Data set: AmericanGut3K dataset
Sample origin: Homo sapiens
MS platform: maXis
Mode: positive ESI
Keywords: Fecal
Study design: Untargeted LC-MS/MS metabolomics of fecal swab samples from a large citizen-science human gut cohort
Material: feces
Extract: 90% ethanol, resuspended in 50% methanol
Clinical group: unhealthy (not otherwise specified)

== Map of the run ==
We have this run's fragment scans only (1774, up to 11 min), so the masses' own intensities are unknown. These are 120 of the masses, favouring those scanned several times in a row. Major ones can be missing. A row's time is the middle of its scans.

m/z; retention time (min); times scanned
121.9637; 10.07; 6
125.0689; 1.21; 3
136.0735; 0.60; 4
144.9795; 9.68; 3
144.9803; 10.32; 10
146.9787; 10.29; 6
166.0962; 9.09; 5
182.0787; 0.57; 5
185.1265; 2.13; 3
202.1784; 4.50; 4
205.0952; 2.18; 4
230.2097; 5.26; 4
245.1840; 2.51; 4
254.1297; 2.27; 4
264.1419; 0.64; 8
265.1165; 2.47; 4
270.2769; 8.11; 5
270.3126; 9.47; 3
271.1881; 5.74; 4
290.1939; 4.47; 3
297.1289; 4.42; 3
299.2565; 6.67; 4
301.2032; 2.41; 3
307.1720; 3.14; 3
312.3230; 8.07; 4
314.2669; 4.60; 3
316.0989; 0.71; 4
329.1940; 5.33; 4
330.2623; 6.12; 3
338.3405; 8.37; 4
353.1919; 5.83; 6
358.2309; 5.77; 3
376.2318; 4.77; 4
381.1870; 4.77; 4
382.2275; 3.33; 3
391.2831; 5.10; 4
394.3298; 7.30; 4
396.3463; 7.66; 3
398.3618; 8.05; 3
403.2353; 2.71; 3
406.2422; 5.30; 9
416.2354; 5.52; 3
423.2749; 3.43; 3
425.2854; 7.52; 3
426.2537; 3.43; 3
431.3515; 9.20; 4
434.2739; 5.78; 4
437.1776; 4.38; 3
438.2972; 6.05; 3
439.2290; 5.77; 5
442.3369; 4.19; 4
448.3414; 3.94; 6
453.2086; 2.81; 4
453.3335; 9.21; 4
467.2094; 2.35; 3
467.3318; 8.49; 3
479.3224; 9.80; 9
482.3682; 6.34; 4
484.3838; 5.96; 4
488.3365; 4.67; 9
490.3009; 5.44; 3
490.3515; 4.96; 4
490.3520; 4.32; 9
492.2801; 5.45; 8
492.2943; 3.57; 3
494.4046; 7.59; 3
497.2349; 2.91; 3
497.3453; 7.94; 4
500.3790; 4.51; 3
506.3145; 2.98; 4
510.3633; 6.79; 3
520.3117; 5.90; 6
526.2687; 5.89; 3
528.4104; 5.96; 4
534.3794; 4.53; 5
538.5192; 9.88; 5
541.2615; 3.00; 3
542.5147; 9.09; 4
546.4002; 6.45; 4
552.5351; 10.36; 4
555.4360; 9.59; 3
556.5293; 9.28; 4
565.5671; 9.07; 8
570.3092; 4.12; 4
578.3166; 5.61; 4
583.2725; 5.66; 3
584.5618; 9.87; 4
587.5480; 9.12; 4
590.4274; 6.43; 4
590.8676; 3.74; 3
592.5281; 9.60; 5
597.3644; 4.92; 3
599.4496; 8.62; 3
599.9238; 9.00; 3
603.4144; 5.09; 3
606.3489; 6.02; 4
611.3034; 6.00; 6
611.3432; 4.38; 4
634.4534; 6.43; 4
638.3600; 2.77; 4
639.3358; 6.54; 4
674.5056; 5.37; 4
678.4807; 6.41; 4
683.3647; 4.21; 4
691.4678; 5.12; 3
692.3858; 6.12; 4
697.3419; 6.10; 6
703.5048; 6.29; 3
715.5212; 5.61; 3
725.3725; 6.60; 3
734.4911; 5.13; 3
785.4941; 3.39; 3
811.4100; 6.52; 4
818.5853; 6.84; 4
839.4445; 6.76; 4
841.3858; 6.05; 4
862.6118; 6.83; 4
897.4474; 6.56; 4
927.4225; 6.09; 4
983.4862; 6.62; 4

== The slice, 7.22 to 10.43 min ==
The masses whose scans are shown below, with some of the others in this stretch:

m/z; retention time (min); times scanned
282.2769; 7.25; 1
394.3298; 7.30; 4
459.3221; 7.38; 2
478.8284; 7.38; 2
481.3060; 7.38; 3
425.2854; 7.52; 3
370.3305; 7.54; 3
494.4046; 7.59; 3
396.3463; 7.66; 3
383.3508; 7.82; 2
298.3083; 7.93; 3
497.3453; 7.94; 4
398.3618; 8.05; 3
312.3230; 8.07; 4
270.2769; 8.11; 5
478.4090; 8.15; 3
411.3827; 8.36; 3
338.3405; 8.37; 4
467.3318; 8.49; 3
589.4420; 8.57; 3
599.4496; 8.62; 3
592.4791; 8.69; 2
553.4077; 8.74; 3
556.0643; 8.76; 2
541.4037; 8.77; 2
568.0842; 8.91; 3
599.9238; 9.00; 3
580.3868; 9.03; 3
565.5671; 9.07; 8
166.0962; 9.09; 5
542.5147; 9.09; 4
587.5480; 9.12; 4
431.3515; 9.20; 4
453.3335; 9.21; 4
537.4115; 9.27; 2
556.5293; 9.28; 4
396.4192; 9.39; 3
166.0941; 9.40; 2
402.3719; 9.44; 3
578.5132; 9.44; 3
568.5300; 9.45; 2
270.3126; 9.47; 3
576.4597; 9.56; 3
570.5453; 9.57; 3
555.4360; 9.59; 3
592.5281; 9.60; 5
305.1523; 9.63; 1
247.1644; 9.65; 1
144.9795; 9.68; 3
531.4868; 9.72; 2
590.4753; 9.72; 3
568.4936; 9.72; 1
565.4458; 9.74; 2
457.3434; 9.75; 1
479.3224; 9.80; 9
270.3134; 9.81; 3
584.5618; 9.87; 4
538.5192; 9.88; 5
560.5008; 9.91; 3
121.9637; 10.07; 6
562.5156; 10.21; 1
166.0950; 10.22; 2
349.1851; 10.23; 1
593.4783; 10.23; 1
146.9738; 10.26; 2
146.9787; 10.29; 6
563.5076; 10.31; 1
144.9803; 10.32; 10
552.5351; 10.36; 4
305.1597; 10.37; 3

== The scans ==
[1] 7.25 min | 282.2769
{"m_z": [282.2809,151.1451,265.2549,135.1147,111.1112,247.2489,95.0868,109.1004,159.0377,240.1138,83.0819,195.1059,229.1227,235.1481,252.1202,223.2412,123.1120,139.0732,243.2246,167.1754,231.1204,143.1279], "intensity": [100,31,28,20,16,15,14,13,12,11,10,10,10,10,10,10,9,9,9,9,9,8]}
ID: Fragments with one fitting formula: 109.1004 C8H13+. Formula: undetermined. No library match.

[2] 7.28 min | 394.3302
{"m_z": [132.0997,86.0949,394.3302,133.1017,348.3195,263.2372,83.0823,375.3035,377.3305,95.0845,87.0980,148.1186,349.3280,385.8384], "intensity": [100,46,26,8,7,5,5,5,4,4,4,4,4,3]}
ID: Composition C24H44NO3+; not identified further. This scan alone may not settle the call. Much of the strong signal is not assigned to this ion.

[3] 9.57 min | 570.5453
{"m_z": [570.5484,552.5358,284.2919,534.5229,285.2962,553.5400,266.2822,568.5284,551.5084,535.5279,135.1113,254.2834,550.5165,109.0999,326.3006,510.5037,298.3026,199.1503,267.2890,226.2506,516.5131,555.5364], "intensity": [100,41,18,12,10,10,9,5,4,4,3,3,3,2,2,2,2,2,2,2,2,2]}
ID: [M+H]+ of Cer 35:0;O3, C35H71NO4.
Peaks:
  254.2834 C17H36N+
  266.2822 C18H36N+
  516.5131 C35H66NO+
  534.5229 C35H68NO2+
  552.5358 C35H70NO3+
  570.5484 C35H72NO4+ precursor

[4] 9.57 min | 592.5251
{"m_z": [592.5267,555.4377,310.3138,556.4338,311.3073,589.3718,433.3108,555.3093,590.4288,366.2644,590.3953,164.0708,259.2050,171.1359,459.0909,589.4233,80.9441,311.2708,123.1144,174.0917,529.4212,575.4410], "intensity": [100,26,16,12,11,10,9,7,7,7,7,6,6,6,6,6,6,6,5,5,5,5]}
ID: Appears at about the same time as scan 3, and together they fit one molecule, C35H71NO4, as [M+H]+ there and [M+Na]+ here. The ion is then C35H71NNaO4+.

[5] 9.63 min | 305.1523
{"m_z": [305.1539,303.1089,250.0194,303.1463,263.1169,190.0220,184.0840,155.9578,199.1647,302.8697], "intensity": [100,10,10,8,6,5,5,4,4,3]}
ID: Ion formula probably C16H22ClN4+. This scan alone may not settle the call.

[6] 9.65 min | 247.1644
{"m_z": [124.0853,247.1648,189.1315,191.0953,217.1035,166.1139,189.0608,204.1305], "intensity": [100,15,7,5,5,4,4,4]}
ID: Composition C11H23N2O4+; not identified further. This scan alone may not settle the call.

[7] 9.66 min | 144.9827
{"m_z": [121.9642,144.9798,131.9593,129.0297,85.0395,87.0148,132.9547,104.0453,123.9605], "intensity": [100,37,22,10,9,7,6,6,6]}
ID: Ion formula probably C5H2N2NaS+. This scan alone may not settle the call. Much of the strong signal is not assigned to this ion.

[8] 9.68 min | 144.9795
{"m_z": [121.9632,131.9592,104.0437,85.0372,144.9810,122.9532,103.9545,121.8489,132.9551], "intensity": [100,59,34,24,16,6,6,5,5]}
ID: Reads as inorganic or metal-containing ion. This scan alone may not settle the call.

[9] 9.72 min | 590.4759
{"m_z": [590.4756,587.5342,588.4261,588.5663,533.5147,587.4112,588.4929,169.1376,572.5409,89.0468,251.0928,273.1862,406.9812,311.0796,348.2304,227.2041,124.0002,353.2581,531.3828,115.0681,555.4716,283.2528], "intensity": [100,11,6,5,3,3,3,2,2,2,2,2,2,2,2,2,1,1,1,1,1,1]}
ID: Ion formula probably C36H64NO5+. This scan alone may not settle the call.

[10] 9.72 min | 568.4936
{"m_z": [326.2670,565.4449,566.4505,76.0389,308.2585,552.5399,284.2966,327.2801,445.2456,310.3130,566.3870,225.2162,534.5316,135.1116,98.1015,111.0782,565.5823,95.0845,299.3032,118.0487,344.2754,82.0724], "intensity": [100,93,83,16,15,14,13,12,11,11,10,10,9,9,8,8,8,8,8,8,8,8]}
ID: Ion formula probably C34H66NO5+.

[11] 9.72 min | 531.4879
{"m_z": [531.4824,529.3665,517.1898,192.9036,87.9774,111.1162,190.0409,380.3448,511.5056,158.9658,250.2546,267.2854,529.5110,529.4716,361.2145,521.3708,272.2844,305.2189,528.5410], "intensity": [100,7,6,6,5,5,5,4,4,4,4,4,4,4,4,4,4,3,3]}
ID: Ion formula probably C32H64N2NaO2+. This ion alone may not settle the call.

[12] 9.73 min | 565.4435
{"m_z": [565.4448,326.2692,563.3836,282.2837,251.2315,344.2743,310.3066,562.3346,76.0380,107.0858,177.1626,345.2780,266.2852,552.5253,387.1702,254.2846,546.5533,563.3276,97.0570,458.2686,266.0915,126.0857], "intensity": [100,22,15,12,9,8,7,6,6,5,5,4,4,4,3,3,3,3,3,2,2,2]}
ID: Ion formula probably C32H62NaO6+. This ion alone may not settle the call.

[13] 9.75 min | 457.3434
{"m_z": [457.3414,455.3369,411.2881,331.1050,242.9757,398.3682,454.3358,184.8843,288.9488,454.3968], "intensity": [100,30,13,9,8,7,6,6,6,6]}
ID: Ion formula probably C28H45N2O3+. This scan alone may not settle the call.

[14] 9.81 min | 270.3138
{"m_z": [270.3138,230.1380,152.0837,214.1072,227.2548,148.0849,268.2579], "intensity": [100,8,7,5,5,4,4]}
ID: Ion formula probably C18H40N+. This scan alone may not settle the call.

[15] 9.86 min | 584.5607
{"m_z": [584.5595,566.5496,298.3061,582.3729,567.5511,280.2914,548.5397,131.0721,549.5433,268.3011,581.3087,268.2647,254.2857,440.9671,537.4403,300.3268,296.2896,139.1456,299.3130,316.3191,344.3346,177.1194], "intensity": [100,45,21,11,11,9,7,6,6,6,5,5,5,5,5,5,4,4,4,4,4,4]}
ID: A weak lead: Cer 36:0;O3, C36H73NO4, [M+H]+.

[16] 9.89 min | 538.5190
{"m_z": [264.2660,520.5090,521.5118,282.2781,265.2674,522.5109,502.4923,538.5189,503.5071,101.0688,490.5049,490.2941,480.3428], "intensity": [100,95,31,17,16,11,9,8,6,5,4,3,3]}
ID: The fragments point to ceramide: Cer 18:1;O2/16:0, C34H67NO3, [M+H]+.
Peaks:
  282.2781 C18H36NO+
  520.5090 C34H66NO2+
  538.5189 C34H68NO3+ precursor

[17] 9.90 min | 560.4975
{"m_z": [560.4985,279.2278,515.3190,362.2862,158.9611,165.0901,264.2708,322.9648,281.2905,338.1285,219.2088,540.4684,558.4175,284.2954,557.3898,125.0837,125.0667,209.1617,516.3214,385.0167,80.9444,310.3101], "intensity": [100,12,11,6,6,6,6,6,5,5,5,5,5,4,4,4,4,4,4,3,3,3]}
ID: Comes out with scan 16, and the two masses fit one molecule, C34H67NO3, as [M+H]+ there and [M+Na]+ here. That would make the ion C34H67NNaO3+.

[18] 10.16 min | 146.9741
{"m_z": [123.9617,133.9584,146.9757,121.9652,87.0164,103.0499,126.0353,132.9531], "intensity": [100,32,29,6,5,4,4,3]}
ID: Reads as inorganic or metal-containing ion.

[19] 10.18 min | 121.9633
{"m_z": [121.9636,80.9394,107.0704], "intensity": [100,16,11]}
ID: Reads as inorganic or metal-containing ion. This scan alone may not settle the call.

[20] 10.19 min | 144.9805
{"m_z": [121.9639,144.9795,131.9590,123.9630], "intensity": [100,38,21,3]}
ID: Reads as inorganic or metal-containing ion.

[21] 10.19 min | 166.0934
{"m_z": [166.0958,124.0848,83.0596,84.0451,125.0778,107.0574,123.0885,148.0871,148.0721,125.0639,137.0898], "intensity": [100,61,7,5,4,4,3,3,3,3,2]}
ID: Fragments with one fitting formula: 83.0596 C4H7N2+. Formula: undetermined. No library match.

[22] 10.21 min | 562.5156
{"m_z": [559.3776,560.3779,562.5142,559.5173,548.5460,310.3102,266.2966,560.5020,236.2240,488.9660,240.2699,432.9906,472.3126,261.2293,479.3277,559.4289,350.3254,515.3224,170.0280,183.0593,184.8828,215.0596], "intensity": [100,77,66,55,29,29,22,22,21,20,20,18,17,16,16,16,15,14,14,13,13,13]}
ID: Ion formula probably C36H68NO3+. This scan alone may not settle the call.

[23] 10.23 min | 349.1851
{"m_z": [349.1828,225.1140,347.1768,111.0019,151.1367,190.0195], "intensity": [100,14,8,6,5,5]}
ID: Ion formula probably C18H23F2N4O+. This scan alone may not settle the call.

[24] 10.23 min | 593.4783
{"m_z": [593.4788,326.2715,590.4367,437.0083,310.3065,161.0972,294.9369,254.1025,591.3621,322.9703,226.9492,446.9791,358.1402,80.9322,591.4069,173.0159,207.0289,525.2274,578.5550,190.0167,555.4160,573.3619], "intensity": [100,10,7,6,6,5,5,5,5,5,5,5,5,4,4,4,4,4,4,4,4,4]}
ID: Ion formula probably C36H65O6+. This scan alone may not settle the call.

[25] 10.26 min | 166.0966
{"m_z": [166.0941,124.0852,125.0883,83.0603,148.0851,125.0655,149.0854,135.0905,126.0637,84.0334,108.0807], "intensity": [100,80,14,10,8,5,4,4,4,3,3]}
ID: Mass differences fit H2O to 148.0851, C2H2O to 124.0852. Fragments with one fitting formula: 83.0603 C4H7N2+. Formula: undetermined. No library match.

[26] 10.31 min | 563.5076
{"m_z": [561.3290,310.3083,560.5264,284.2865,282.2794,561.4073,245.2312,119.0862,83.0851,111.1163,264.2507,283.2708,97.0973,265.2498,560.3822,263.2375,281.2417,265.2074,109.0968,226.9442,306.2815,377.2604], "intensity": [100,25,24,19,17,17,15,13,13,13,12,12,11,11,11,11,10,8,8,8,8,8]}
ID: Fragments with one fitting formula: 119.0862 C9H11+, 111.1163 C8H15+, 83.0851 C6H11+. Formula: undetermined. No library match.

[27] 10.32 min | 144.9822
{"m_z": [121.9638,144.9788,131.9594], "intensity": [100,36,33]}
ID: Reads as inorganic or metal-containing ion.

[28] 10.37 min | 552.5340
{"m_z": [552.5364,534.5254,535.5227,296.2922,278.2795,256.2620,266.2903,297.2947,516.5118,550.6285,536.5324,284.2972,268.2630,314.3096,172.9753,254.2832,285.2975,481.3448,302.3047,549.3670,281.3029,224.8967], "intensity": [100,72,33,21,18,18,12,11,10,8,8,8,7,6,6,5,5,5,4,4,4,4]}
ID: Ion C35H70NO3+, likely [M+H]+ of C35H69NO3; structure open. Likely class: Sphingolipids.
Peaks:
  254.2832 C17H36N+
  256.2620 C16H34NO+
  268.2630 C17H34NO+
  296.2922 C19H38NO+
  302.3047 C18H40NO2+
  516.5118 C35H66NO+
  534.5254 C35H68NO2+
  552.5364 C35H70NO3+ precursor

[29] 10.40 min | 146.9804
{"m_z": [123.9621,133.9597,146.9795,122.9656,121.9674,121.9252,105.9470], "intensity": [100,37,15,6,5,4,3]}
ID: Reads as inorganic or metal-containing ion.

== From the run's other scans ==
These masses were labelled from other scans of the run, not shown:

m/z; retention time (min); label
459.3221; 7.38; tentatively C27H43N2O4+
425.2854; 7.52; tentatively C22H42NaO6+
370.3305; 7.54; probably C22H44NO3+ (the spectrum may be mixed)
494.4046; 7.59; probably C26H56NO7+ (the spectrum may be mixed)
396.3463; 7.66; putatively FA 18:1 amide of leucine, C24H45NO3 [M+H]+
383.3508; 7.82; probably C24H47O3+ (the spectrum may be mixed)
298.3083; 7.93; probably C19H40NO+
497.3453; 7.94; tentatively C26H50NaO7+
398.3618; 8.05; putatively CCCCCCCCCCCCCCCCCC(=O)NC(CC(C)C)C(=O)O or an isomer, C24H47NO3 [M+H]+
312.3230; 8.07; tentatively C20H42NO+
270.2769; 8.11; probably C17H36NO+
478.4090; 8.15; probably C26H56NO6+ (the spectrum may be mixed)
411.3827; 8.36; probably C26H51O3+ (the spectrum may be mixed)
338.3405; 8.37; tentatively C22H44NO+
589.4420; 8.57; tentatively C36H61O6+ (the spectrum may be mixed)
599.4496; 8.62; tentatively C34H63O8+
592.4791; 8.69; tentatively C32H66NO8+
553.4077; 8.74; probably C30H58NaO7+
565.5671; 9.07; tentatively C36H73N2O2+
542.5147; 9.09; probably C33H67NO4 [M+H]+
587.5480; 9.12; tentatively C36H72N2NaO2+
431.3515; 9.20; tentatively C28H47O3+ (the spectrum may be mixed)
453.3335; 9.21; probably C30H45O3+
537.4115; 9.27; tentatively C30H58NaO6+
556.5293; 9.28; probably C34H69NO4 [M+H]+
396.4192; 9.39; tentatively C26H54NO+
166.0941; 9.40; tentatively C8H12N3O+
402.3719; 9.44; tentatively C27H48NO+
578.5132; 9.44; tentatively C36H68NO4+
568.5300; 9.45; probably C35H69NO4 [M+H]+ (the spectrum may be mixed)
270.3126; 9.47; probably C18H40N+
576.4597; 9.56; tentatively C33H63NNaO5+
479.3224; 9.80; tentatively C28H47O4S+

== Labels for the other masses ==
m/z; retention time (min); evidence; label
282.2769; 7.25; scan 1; not assigned
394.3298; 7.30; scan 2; probably C24H44NO3+ (the spectrum may be mixed)
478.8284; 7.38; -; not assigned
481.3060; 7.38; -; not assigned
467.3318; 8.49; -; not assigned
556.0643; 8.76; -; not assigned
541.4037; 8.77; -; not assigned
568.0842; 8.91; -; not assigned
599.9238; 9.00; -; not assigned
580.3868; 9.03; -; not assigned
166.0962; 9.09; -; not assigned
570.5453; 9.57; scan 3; Cer 35:0;O3, C35H71NO4 [M+H]+
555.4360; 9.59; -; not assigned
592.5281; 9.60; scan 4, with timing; probably [M+Na]+ of the molecule that gives 570.5453 (Cer 35:0;O3)
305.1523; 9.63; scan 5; tentatively C16H22ClN4+
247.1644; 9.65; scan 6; probably C11H23N2O4+
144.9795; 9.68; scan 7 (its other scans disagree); tentatively C5H2N2NaS+ (the spectrum may be mixed)
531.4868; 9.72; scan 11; tentatively C32H64N2NaO2+
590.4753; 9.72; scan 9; tentatively C36H64NO5+
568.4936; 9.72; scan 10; tentatively C34H66NO5+
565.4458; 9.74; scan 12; tentatively C32H62NaO6+
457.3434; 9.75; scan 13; tentatively C28H45N2O3+
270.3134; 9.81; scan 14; tentatively C18H40N+
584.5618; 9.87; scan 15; tentatively Cer 36:0;O3, C36H73NO4 [M+H]+
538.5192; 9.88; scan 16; Cer 18:1;O2/16:0, C34H67NO3 [M+H]+
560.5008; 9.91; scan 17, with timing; probably [M+Na]+ of the molecule that gives 538.5192 (Cer 18:1;O2/16:0)
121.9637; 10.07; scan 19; probably an inorganic or metal-containing ion
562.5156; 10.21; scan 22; tentatively C36H68NO3+
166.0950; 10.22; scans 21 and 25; not assigned
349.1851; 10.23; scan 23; tentatively C18H23F2N4O+
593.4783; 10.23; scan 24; tentatively C36H65O6+
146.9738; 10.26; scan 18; probably an inorganic or metal-containing ion
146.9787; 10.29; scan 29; probably an inorganic or metal-containing ion
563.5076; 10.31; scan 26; not assigned
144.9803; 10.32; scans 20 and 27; probably an inorganic or metal-containing ion
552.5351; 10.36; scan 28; probably C35H69NO3 [M+H]+
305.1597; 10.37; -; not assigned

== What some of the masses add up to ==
- At 9.57 min, 2 masses probably come from one molecule, Cer 35:0;O3 (C35H71NO4): 570.5453 [M+H]+ and 592.5281 [M+Na]+.
- At 9.88 min, 2 masses probably come from one molecule, Cer 18:1;O2/16:0 (C34H67NO3): 538.5192 [M+H]+ and 560.5008 [M+Na]+.